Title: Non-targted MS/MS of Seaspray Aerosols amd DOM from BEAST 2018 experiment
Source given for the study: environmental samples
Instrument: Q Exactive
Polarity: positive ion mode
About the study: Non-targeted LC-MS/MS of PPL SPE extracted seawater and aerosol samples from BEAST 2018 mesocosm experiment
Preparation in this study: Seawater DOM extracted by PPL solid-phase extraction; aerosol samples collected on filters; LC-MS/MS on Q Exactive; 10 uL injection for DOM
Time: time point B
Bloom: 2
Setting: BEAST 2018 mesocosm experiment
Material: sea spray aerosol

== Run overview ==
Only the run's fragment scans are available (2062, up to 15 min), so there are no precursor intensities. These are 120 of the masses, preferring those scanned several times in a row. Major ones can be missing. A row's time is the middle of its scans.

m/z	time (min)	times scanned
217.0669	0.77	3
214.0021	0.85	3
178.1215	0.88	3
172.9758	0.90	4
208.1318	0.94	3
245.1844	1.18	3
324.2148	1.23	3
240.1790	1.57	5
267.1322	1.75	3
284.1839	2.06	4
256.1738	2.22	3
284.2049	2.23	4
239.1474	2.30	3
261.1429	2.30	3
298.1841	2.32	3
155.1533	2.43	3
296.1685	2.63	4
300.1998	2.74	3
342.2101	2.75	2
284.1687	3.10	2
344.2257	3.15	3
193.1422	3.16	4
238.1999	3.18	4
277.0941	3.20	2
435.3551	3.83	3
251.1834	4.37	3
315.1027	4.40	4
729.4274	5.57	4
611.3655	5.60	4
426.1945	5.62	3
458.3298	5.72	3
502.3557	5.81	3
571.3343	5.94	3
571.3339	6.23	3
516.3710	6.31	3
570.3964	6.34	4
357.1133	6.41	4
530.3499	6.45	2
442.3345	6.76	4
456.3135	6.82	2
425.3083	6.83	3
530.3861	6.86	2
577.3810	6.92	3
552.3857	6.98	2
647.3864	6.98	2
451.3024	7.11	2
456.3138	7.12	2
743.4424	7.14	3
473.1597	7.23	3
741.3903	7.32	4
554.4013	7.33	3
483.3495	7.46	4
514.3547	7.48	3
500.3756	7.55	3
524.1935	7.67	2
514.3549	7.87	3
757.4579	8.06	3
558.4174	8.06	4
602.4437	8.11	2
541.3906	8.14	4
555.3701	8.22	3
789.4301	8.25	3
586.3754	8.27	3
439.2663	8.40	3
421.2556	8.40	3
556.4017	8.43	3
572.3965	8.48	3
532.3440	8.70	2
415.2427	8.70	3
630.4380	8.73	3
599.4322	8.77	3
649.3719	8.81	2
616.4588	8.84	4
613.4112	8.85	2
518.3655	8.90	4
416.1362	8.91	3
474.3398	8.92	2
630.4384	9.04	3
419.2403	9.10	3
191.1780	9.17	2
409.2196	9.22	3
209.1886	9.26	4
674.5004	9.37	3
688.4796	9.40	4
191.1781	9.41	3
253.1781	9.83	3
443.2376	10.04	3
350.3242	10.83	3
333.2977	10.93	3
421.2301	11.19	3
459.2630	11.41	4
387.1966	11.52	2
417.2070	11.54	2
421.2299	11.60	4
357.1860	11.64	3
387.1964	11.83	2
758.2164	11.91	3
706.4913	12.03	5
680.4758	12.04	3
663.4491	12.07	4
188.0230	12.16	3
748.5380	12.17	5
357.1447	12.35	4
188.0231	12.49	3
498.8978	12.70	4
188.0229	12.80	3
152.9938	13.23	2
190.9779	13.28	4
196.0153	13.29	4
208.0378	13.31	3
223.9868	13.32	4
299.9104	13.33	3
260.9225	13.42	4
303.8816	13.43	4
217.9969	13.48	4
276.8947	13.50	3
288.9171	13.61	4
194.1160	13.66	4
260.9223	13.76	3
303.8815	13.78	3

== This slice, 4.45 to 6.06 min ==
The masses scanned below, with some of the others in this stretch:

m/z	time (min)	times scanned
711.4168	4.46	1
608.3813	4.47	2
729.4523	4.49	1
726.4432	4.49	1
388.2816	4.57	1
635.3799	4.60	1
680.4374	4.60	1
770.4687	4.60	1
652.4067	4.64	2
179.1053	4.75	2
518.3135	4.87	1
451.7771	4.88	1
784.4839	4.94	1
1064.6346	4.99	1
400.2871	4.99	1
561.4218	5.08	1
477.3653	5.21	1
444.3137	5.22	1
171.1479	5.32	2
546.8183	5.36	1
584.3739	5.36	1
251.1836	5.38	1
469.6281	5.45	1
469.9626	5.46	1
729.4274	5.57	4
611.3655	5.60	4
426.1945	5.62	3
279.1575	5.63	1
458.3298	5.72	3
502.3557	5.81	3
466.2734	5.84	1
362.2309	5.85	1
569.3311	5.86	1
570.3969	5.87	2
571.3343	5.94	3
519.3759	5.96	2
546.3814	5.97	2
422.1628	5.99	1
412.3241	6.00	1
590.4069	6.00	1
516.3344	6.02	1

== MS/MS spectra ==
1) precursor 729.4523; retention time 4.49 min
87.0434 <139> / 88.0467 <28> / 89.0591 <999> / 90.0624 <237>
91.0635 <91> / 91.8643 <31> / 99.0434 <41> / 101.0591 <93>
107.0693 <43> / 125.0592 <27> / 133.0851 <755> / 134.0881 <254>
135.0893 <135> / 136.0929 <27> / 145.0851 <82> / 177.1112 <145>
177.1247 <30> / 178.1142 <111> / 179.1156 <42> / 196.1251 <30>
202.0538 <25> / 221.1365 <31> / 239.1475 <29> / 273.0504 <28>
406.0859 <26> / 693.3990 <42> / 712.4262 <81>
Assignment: By mass alone: 145.0851 C7H13O3+, 133.0851 C6H13O3+, 101.0591 C5H9O2+, 89.0591 C4H9O2+, 87.0434 C4H7O2+. Commonly read as 133.0851 (polyethylene glycol unit), 89.0591 (polyethylene glycol unit), though other structures fit. No formula scored well. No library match.

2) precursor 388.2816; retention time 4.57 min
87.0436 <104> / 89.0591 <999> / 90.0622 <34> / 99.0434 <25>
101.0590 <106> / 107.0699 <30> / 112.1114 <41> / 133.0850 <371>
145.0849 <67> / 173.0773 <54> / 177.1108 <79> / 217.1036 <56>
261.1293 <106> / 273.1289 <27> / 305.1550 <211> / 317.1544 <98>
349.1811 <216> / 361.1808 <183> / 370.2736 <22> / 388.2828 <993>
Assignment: Best ion formula, uncertain: C24H38NO3+. This spectrum alone may not be enough to confirm it.
Fragment ions: 87.0436 C4H7O2+; 101.0590 C5H9O2+; 112.1114 C7H14N+; 145.0849 C7H13O3+; 388.2828 C24H38NO3+ precursor

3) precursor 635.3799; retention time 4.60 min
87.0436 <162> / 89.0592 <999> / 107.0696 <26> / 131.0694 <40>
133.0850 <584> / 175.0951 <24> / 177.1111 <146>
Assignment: Likely HO-PEG14-OH, OCCOCCOCCOCCOCCOCCOCCOCCOCCOCCOCCOCCOCCOCCO (C28H58O15, [M+H]+).
Fragment ions: 87.0436 C4H7O2+; 89.0592 C4H9O2+ (piece *CCOCCO); 131.0694 C6H11O3+; 133.0850 C6H13O3+ (piece *CCOCCOCCO); 177.1111 C8H17O4+ (piece *CCOCCOCCOCCO)
Ranked candidates for C28H58O15 [M+H]+: HO-PEG14-OH, OCCOCCOCCOCCOCCOCCOCCOCCOCCOCCOCCOCCOCCOCCO, p=0.83; none of these, p=0.17

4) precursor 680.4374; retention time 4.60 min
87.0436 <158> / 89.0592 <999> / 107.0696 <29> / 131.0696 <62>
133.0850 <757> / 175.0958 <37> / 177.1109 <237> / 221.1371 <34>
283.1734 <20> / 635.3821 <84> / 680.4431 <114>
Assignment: C30H66NO15+; most likely C30H62O15 as [M+NH4]+. No structure assigned. Class: Organooxygen compounds.
Fragment ions: 87.0436 C4H7O2+; 89.0592 C4H9O2+; 131.0696 C6H11O3+; 133.0850 C6H13O3+; 177.1109 C8H17O4+; 635.3821 C28H59O15+; 680.4431 C30H66NO15+ precursor
Ranked candidates for C30H62O15 [M+NH4]+: CCOCCOCCOCCOCCOCCOCCOCCOCCOCCOCCOCCOCCOCCOCCO, p=0.43; OCCOCCOCCOCCOCCOCCOCCCCOCCOCCOCCOCCOCCOCCOCCO, p=0.17; none of these, p=0.40

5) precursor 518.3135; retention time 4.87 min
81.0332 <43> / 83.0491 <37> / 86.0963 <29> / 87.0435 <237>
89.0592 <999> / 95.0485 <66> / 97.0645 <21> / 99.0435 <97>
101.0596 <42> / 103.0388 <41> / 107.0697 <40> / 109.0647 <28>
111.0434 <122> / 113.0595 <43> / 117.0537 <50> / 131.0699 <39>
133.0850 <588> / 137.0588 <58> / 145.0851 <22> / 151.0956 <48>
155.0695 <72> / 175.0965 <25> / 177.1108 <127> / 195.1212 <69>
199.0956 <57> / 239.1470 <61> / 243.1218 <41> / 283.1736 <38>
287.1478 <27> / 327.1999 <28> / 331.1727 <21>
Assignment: Best ion formula, uncertain: C22H48NO12+. This spectrum alone may not be enough to confirm it.
Fragment ions: 81.0332 C5H5O+; 87.0435 C4H7O2+; 89.0592 C4H9O2+; 95.0485 C6H7O+; 99.0435 C5H7O2+; 101.0596 C5H9O2+; 103.0388 C4H7O3+; 107.0697 C4H11O3+; 111.0434 C6H7O2+; 113.0595 C6H9O2+; 117.0537 C5H9O3+; 133.0850 C6H13O3+; 137.0588 C8H9O2+; 151.0956 C6H15O4+; 155.0695 C8H11O3+; 177.1108 C8H17O4+; 195.1212 C8H19O5+; 199.0956 C10H15O4+; 239.1470 C10H23O6+; 243.1218 C12H19O5+
Ranked candidates for C22H44O12 [M+NH4]+: COC(=O)CCOCCOCCOCCOCCOCCOCCOCCOCCOCCO, p=0.18; COCCOCCOCCOCCOCCOCCOCCOCCOCCOCC(=O)OC, p=0.05; CCOC(=O)COCCOCCOCCOCCOCCOCCOCCOCCOCCO (in silico), p=0.03; none of these, p=0.74

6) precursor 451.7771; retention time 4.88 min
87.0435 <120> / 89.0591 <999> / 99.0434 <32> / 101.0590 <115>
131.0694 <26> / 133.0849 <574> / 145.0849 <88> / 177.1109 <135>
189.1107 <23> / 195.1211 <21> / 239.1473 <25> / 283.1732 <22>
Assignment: By mass alone: 145.0849 C7H13O3+, 133.0849 C6H13O3+, 101.0590 C5H9O2+, 89.0591 C4H9O2+, 87.0435 C4H7O2+. Commonly read as 133.0849 (polyethylene glycol unit), 89.0591 (polyethylene glycol unit), though other structures fit. No formula scored well. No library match.

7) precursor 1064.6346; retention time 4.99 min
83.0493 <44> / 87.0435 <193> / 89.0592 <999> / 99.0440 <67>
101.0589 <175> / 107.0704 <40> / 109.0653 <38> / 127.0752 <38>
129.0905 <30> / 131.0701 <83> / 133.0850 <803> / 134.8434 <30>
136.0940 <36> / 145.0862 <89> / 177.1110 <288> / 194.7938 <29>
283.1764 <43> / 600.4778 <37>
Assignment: By mass alone: 133.0850 C6H13O3+, 101.0589 C5H9O2+, 89.0592 C4H9O2+, 87.0435 C4H7O2+. Commonly read as 133.0850 (polyethylene glycol unit), 89.0592 (polyethylene glycol unit), though other structures fit. No formula scored well. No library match.

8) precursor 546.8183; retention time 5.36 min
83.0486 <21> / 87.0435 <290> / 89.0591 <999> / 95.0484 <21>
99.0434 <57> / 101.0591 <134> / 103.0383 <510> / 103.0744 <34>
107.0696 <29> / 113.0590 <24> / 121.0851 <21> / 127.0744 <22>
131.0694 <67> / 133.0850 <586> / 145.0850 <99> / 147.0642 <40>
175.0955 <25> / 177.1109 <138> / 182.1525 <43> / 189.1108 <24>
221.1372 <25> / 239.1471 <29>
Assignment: By mass alone: 145.0850 C7H13O3+, 133.0850 C6H13O3+, 131.0694 C6H11O3+, 103.0383 C4H7O3+, 101.0591 C5H9O2+, 99.0434 C5H7O2+, 89.0591 C4H9O2+, 87.0435 C4H7O2+. Commonly read as 133.0850 (polyethylene glycol unit), 89.0591 (polyethylene glycol unit), though other structures fit. No formula scored well. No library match.

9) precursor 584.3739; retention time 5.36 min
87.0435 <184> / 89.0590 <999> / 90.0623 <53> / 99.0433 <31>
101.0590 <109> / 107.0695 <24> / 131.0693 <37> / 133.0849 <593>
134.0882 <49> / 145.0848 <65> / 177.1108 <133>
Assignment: By mass alone: 145.0848 C7H13O3+, 133.0849 C6H13O3+, 101.0590 C5H9O2+, 89.0590 C4H9O2+, 87.0435 C4H7O2+. Commonly read as 133.0849 (polyethylene glycol unit), 89.0590 (polyethylene glycol unit), though other structures fit. Tentative formulas, best first: C31H54NO9+, score 0.19. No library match.

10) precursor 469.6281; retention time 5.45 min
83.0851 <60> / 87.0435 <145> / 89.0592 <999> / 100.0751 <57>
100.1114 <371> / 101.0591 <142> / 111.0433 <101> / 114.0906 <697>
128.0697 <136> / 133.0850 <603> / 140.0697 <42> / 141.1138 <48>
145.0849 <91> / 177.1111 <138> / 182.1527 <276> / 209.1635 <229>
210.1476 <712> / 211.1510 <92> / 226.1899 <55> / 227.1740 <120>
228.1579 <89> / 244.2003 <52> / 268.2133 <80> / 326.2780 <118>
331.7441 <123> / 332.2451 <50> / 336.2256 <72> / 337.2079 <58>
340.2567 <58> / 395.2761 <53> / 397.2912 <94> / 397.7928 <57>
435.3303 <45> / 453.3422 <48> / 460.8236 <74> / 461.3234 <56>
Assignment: By mass alone: 145.0849 C7H13O3+, 133.0850 C6H13O3+, 128.0697 C6H10NO2+, 114.0906 C6H12NO+, 111.0433 C6H7O2+, 101.0591 C5H9O2+, 100.1114 C6H14N+, 100.0751 C5H10NO+, 89.0592 C4H9O2+, 87.0435 C4H7O2+, 83.0851 C6H11+. Commonly read as 133.0850 (polyethylene glycol unit), 89.0592 (polyethylene glycol unit), though other structures fit. No formula scored well. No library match.

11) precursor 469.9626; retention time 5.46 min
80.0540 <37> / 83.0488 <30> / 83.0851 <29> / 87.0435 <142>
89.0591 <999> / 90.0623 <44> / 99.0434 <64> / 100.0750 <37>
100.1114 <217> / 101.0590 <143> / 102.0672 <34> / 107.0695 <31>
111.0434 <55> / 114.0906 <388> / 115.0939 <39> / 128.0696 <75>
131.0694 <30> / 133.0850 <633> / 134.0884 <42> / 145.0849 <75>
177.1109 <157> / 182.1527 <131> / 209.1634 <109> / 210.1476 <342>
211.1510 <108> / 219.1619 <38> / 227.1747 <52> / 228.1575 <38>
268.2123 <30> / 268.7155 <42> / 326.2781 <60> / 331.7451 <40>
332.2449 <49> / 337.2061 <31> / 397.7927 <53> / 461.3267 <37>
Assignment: By mass alone: 145.0849 C7H13O3+, 133.0850 C6H13O3+, 128.0696 C6H10NO2+, 114.0906 C6H12NO+, 111.0434 C6H7O2+, 101.0590 C5H9O2+, 100.1114 C6H14N+, 99.0434 C5H7O2+, 89.0591 C4H9O2+, 87.0435 C4H7O2+. Commonly read as 133.0850 (polyethylene glycol unit), 89.0591 (polyethylene glycol unit), though other structures fit. No formula scored well. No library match.

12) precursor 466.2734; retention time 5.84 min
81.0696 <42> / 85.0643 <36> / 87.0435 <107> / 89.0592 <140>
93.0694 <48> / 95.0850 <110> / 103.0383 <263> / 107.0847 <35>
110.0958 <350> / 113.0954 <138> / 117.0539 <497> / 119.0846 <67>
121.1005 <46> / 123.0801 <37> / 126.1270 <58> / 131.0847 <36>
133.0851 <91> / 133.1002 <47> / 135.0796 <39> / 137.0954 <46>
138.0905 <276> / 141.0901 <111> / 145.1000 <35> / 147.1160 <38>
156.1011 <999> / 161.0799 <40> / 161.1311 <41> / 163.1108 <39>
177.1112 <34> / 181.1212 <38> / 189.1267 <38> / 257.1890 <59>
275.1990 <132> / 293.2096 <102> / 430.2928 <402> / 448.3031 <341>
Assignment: By mass alone: 156.1011 C8H14NO2+, 141.0901 C8H13O2+, 138.0905 C8H12NO+, 133.0851 C6H13O3+, 126.1270 C8H16N+, 119.0846 C9H11+, 117.0539 C5H9O3+, 113.0954 C7H13O+, 110.0958 C7H12N+, 103.0383 C4H7O3+, 95.0850 C7H11+, 89.0592 C4H9O2+, 87.0435 C4H7O2+. No formula scored well. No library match.

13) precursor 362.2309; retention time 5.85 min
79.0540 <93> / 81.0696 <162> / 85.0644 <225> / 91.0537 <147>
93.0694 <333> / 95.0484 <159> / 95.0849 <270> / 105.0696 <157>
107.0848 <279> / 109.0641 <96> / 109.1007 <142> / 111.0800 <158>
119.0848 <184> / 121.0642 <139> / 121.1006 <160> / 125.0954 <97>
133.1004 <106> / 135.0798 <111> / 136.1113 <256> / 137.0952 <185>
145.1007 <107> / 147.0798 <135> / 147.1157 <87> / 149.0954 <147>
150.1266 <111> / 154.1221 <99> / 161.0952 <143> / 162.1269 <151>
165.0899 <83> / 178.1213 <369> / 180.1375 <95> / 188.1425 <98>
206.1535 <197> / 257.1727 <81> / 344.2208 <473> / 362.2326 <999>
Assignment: Losses from the precursor: H2O to 344.2208. By mass alone: 165.0899 C10H13O2+, 162.1269 C11H16N+, 150.1266 C10H16N+, 149.0954 C10H13O+, 147.1157 C11H15+, 137.0952 C9H13O+, 136.1113 C9H14N+, 135.0798 C9H11O+, 133.1004 C10H13+, 125.0954 C8H13O+, 121.1006 C9H13+, 121.0642 C8H9O+, 119.0848 C9H11+, 111.0800 C7H11O+, 109.1007 C8H13+, 109.0641 C7H9O+, 107.0848 C8H11+, 105.0696 C8H9+, 95.0849 C7H11+, 95.0484 C6H7O+, 93.0694 C7H9+, 91.0537 C7H7+, 85.0644 C5H9O+, 81.0696 C6H9+, 79.0540 C6H7+. Commonly read as 91.0537 (benzyl or tropylium), though other structures fit. No formula scored well. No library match.

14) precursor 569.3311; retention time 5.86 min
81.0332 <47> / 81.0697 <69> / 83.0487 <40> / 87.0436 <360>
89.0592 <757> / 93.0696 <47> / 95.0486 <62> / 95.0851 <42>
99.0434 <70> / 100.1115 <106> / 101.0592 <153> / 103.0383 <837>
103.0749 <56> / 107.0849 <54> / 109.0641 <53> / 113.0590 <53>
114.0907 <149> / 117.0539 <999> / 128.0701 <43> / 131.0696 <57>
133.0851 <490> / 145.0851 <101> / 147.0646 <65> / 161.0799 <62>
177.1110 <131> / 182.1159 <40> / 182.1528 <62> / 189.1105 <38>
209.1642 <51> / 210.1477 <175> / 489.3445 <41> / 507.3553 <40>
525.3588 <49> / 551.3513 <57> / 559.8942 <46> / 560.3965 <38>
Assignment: By mass alone: 161.0799 C7H13O4+, 147.0646 C6H11O4+, 145.0851 C7H13O3+, 133.0851 C6H13O3+, 131.0696 C6H11O3+, 117.0539 C5H9O3+, 114.0907 C6H12NO+, 113.0590 C6H9O2+, 109.0641 C7H9O+, 107.0849 C8H11+, 103.0749 C5H11O2+, 103.0383 C4H7O3+, 101.0592 C5H9O2+, 100.1115 C6H14N+, 99.0434 C5H7O2+, 95.0486 C6H7O+, 89.0592 C4H9O2+, 87.0436 C4H7O2+, 81.0697 C6H9+. Commonly read as 133.0851 (polyethylene glycol unit), 89.0592 (polyethylene glycol unit), though other structures fit. Tentative formulas, best first: C29H50N2O7P+, score 0.10. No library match.

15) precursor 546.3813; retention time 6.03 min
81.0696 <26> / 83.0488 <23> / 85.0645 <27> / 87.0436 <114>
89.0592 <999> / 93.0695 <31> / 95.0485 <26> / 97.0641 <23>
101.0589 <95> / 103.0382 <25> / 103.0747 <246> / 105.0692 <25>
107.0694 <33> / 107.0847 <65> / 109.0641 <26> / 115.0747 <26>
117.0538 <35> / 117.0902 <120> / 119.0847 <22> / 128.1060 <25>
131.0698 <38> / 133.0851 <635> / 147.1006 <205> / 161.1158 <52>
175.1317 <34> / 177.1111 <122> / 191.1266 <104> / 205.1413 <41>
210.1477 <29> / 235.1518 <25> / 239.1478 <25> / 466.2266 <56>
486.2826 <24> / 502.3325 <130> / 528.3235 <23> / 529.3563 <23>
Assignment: Best ion formula, uncertain: C25H56NO11+.
Fragment ions: 87.0436 C4H7O2+; 89.0592 C4H9O2+; 101.0589 C5H9O2+; 103.0747 C5H11O2+; 107.0847 C8H11+; 117.0902 C6H13O2+; 133.0851 C6H13O3+; 147.1006 C7H15O3+; 161.1158 C8H17O3+; 177.1111 C8H17O4+; 191.1266 C9H19O4+; 205.1413 C10H21O4+
Ranked candidates for C25H52O11 [M+NH4]+: CCCCOCCOCCOCCOCCOCCOCCOCCOCCOCCOCCOC, p=0.24; none of these, p=0.76

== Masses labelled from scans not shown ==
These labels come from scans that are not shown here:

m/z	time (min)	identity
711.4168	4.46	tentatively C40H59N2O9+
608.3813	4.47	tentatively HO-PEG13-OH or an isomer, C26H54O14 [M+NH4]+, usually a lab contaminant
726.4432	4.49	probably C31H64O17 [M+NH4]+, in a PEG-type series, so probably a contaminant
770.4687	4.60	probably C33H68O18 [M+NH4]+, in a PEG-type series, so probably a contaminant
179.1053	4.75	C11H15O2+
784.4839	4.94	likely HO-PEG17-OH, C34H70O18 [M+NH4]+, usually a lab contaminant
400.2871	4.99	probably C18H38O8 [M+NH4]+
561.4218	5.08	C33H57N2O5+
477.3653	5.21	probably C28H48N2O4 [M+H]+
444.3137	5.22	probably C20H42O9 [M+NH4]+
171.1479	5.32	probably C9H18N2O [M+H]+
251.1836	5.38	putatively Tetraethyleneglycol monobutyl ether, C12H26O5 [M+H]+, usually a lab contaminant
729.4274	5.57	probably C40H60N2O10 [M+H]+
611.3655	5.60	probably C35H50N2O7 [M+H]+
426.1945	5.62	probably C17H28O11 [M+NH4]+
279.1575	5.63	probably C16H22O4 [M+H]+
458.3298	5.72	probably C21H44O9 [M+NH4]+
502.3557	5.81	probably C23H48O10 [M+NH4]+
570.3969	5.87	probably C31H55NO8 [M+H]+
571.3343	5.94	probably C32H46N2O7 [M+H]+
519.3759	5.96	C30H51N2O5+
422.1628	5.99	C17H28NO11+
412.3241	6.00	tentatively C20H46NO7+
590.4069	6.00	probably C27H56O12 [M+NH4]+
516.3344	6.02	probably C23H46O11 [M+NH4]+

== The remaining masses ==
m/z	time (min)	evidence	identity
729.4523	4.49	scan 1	no label
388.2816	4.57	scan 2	tentatively C24H38NO3+
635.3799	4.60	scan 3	likely HO-PEG14-OH, C28H58O15 [M+H]+, usually a lab contaminant
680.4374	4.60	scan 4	probably C30H62O15 [M+NH4]+, in a PEG-type series, so probably a contaminant
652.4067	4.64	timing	probably [M+NH4]+ of the molecule that gives 635.3799 (likely HO-PEG14-OH), usually a lab contaminant
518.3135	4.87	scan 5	tentatively C22H48NO12+
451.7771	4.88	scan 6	no label
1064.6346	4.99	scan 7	no label
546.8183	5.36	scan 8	no label
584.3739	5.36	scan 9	no label
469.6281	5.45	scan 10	no label
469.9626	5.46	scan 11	no label
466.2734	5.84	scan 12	no label
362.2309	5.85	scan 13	no label
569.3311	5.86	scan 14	no label
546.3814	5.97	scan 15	tentatively C25H56NO11+

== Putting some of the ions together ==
- At 4.60 min, 2 masses probably come from one molecule, likely HO-PEG14-OH (C28H58O15), usually a lab contaminant: 635.3799 [M+H]+ and 652.4067 [M+NH4]+.